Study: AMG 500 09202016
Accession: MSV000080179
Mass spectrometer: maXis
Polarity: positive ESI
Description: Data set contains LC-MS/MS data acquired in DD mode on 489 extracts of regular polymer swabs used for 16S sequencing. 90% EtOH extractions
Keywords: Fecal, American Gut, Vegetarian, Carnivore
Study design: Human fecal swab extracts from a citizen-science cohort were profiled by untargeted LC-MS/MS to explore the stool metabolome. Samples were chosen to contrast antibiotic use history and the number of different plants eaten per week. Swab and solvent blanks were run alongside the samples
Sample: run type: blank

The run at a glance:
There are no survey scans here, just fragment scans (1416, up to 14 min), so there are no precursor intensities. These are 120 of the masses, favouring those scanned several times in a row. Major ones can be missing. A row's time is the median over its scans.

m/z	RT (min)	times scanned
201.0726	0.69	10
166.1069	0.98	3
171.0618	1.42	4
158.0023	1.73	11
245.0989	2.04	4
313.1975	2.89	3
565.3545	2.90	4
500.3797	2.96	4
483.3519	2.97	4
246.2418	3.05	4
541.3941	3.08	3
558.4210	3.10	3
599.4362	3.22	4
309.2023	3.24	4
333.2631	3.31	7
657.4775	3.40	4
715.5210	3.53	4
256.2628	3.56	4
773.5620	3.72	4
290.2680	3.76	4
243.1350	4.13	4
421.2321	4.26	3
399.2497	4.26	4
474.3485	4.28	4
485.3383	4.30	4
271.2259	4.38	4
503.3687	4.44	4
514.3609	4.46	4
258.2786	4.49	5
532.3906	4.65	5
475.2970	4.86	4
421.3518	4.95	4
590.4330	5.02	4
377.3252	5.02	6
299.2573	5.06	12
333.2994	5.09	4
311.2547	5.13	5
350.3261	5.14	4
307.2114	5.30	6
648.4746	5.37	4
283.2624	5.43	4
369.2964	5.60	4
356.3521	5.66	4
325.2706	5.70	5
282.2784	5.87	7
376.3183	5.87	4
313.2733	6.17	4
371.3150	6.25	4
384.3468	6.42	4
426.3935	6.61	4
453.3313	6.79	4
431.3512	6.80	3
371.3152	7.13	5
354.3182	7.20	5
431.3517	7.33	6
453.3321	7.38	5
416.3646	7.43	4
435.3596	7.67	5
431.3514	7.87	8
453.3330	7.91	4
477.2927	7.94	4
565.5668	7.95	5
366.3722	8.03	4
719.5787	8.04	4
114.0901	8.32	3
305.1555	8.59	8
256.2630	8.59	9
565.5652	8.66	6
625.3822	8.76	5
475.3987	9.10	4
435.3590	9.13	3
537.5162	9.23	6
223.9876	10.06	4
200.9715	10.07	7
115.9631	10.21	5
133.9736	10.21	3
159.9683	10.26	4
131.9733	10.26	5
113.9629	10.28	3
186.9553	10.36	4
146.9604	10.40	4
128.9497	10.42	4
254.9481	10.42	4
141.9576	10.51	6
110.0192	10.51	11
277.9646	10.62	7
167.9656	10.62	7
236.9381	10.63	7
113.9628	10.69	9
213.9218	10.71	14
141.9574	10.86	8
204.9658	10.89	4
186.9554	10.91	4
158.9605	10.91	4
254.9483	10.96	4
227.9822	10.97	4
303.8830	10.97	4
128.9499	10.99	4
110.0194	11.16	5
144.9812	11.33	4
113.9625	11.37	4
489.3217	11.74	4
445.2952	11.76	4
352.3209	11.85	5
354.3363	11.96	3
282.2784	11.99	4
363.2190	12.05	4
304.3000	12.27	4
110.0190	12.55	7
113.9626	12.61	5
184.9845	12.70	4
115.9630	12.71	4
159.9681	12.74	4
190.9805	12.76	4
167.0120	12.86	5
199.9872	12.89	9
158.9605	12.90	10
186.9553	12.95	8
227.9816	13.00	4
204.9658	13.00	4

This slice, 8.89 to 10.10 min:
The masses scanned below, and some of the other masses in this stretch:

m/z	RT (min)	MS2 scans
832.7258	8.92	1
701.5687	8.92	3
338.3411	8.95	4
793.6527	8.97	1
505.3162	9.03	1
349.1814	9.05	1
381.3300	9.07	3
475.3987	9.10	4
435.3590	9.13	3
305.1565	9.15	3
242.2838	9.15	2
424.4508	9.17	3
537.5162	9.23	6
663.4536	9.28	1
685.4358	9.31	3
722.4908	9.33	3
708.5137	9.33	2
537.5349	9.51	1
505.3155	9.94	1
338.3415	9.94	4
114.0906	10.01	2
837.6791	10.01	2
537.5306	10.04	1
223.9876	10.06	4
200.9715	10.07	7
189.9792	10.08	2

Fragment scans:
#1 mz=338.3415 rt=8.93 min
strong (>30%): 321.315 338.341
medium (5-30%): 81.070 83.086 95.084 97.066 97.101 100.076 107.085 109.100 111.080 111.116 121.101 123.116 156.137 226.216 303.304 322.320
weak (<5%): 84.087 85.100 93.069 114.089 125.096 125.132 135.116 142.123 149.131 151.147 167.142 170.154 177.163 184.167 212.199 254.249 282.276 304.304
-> Ion C22H44NO+, likely [M+H]+ of C22H43NO; structure open. Likely class: Fatty Acyls.
Fragment ions: 338.341 C22H44NO+ (precursor); 321.315 C22H41O+ (NH3 lost); 303.304 C22H39+ (H2O + NH3 lost); 254.249 C16H32NO+ (C6H12 lost); 226.216 C14H28NO+ (C8H16 lost); 177.163 C13H21+; 170.154 C10H20NO+ (C12H24 lost); 167.142 C11H19O+ (C11H25N lost); 156.137 C9H18NO+ (C13H26 lost); 151.147 C11H19+ (C11H25NO lost); 142.123 C8H16NO+ (C14H28 lost); 135.116 C10H15+; 125.132 C9H17+; 125.096 C8H13O+; 123.116 C9H15+; 121.101 C9H13+; 111.116 C8H15+; 111.080 C7H11O+; 107.085 C8H11+; 100.076 C5H10NO+; 97.101 C7H13+; 93.069 C7H9+; 85.100 C6H13+; 83.086 C6H11+; 81.070 C6H9+

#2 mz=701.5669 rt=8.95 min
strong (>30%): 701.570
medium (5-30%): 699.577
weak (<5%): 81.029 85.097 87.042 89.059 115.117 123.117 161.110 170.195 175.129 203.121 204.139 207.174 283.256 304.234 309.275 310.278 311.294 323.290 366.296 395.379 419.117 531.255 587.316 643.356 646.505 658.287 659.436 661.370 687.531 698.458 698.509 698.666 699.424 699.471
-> By mass alone: 123.117 C9H15+, 89.059 C4H9O2+. No confident formula. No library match.

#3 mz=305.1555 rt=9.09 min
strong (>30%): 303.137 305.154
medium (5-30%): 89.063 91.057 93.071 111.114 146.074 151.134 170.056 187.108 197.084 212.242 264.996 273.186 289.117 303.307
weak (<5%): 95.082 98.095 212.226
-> By mass alone: 98.095 C6H12N+, 93.071 C7H9+. No confident formula. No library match.

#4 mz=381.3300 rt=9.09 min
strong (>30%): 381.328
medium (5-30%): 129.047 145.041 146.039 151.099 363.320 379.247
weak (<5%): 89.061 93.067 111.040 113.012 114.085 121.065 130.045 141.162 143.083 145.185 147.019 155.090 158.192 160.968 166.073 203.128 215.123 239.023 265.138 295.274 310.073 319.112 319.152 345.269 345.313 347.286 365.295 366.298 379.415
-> Precursor loses H2O to 363.320. By mass alone: 121.065 C8H9O+. No confident formula. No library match.

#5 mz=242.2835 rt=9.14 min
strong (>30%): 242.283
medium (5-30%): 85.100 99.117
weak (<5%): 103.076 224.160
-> Ion formula C16H36N+; adduct and structure open. Likely class: Organonitrogen compounds.
Fragment ions: 242.283 C16H36N+ (precursor); 99.117 C7H15+ (C9H21N lost); 85.100 C6H13+ (C10H23N lost)

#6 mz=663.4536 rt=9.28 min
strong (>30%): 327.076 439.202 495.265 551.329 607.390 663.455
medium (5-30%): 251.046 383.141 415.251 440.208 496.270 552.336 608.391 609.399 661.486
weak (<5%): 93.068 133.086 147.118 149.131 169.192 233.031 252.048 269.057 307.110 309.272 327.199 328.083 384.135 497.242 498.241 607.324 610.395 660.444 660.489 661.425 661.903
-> Level 3: C42H63O4P | [M+H]+ | Tris(2,4-di-tert-butylphenyl)phosphate or isomer | CC(C)(C)c1ccc(OP(=O)(Oc2ccc(C(C)(C)C)cc2C(C)(C)C)Oc2ccc(C(C)(C)C)cc2C(C)(C)C)c(C(C)(C)C)c1. Compound class: Organic acids and derivatives / Organic phosphoric acids and derivatives.
Fragment ions: 663.455 C42H64O4P+ (precursor); 607.390 C38H56O4P+ (C4H8 lost); 551.329 C34H48O4P+ (C8H16 lost); 495.265 C30H40O4P+ (C12H24 lost); 440.208 C26H33O4P+•; 439.202 C26H32O4P+; 383.141 C22H24O4P+; 327.076 C18H16O4P+

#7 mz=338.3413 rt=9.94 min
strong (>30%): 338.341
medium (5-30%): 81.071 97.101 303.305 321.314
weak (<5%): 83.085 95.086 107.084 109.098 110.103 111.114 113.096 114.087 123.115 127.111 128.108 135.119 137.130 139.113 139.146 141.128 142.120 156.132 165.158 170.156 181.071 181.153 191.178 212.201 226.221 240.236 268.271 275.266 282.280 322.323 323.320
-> Likely the lipid FA 22:1 amide (C22H43NO, [M+H]+).
Fragment ions: 338.341 C22H44NO+ (precursor); 321.314 C22H41O+ (NH3 lost); 303.305 C22H39+ (H2O + NH3 lost); 282.280 C18H36NO+ (C4H8 lost); 212.201 C13H26NO+ (C9H18 lost); 141.128 C9H17O+ (C13H27N lost); 127.111 C8H15O+; 113.096 C7H13O+; 97.101 C7H13+; 95.086 C7H11+; 83.085 C6H11+; 81.071 C6H9+

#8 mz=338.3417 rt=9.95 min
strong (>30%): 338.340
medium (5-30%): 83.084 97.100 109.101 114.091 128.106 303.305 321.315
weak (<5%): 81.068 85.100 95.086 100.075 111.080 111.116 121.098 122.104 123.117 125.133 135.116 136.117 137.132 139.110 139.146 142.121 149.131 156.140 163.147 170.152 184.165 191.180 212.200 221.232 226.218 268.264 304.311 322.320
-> Ion C22H44NO+, likely [M+H]+ of C22H43NO; structure open. Likely class: Fatty Acyls.
Fragment ions: 338.340 C22H44NO+ (precursor); 321.315 C22H41O+ (NH3 lost); 303.305 C22H39+ (H2O + NH3 lost); 268.264 C17H34NO+ (C5H10 lost); 212.200 C13H26NO+ (C9H18 lost); 137.132 C10H17+; 135.116 C10H15+; 128.106 C7H14NO+; 125.133 C9H17+; 123.117 C9H15+; 114.091 C6H12NO+; 111.116 C8H15+; 111.080 C7H11O+; 109.101 C8H13+; 100.075 C5H10NO+; 97.100 C7H13+; 95.086 C7H11+; 85.100 C6H13+

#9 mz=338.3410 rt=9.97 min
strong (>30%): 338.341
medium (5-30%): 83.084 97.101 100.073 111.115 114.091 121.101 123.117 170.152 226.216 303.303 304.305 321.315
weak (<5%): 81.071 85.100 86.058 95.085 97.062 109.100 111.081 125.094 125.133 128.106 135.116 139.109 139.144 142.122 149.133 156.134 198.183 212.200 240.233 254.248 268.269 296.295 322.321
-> Ion C22H44NO+, likely [M+H]+ of C22H43NO; structure open. Likely class: Fatty Acyls.
Fragment ions: 338.341 C22H44NO+ (precursor); 321.315 C22H41O+ (NH3 lost); 303.303 C22H39+ (H2O + NH3 lost); 296.295 C19H38NO+ (C3H6 lost); 254.248 C16H32NO+ (C6H12 lost); 240.233 C15H30NO+ (C7H14 lost); 226.216 C14H28NO+ (C8H16 lost); 212.200 C13H26NO+ (C9H18 lost); 149.133 C11H17+; 142.122 C8H16NO+ (C14H28 lost); 135.116 C10H15+; 125.133 C9H17+; 123.117 C9H15+; 121.101 C9H13+; 114.091 C6H12NO+; 111.081 C7H11O+; 109.100 C8H13+; 97.101 C7H13+; 95.085 C7H11+; 83.084 C6H11+; 81.071 C6H9+

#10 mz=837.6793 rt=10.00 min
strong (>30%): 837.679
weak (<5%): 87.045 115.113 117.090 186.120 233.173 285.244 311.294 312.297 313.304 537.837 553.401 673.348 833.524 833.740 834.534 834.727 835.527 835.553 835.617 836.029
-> Best ion formula, uncertain: C48H94NaO9+. Another ion of the same compound would help confirm this.

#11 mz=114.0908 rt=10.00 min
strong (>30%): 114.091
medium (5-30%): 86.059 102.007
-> Best ion formula, uncertain: C6H12NO+. May be an in-source fragment.

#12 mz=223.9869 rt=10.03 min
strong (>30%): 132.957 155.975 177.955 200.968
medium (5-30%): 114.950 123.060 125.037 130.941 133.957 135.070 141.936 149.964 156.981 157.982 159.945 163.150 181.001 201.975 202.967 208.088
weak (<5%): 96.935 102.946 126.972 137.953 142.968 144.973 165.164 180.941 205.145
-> Likely inorganic or metal-containing ion.

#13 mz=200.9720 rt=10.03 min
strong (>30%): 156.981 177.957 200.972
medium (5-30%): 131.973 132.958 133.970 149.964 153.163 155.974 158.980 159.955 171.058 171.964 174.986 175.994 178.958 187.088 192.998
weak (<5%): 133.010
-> Best ion formula, uncertain: C9H3ClNaO2+. This scan alone may not settle the call.

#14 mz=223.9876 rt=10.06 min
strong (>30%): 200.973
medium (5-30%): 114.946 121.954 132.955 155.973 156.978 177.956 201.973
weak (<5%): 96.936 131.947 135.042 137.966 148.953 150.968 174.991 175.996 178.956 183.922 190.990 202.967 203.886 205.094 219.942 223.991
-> Likely inorganic or metal-containing ion.

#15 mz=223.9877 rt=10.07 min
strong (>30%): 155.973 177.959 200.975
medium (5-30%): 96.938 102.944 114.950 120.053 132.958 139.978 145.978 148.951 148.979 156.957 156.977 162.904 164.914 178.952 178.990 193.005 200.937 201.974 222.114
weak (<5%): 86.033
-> Likely inorganic or metal-containing ion. This scan alone may not settle the call.

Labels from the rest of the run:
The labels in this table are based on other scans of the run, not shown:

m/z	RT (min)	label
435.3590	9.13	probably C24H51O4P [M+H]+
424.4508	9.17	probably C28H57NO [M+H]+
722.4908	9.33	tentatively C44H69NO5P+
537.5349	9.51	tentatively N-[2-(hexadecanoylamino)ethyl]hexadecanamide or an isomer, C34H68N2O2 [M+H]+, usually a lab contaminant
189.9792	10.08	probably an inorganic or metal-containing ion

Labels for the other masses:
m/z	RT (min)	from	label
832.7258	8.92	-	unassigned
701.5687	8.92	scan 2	unassigned
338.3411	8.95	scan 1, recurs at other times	probably C22H43NO [M+H]+ (perhaps background, or a peak's tail)
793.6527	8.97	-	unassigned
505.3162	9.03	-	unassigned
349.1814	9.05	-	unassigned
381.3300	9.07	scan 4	unassigned
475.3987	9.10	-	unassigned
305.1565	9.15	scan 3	unassigned
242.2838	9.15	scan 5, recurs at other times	C16H36N+ (perhaps background, or a peak's tail)
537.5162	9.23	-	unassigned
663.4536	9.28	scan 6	tentatively Tris(2,4-di-tert-butylphenyl)phosphate or an isomer, C42H63O4P [M+H]+, usually a lab contaminant
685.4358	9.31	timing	probably [M+Na]+ of the molecule that gives 663.4536 (tentatively Tris(2,4-di-tert-butylphenyl)phosphate or an isomer), usually a lab contaminant
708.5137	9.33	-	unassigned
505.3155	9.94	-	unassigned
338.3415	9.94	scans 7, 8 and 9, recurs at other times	likely FA 22:1 amide, C22H43NO [M+H]+, usually a lab contaminant (perhaps background, or a peak's tail)
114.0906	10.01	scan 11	tentatively C6H12NO+
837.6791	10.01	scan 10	tentatively C48H94NaO9+
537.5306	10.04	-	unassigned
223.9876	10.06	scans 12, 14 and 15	probably an inorganic or metal-containing ion
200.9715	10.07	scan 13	tentatively C9H3ClNaO2+

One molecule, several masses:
- At 9.28 min, 2 masses probably come from one molecule, tentatively Tris(2,4-di-tert-butylphenyl)phosphate or an isomer (C42H63O4P), usually a lab contaminant: 663.4536 [M+H]+ and 685.4358 [M+Na]+.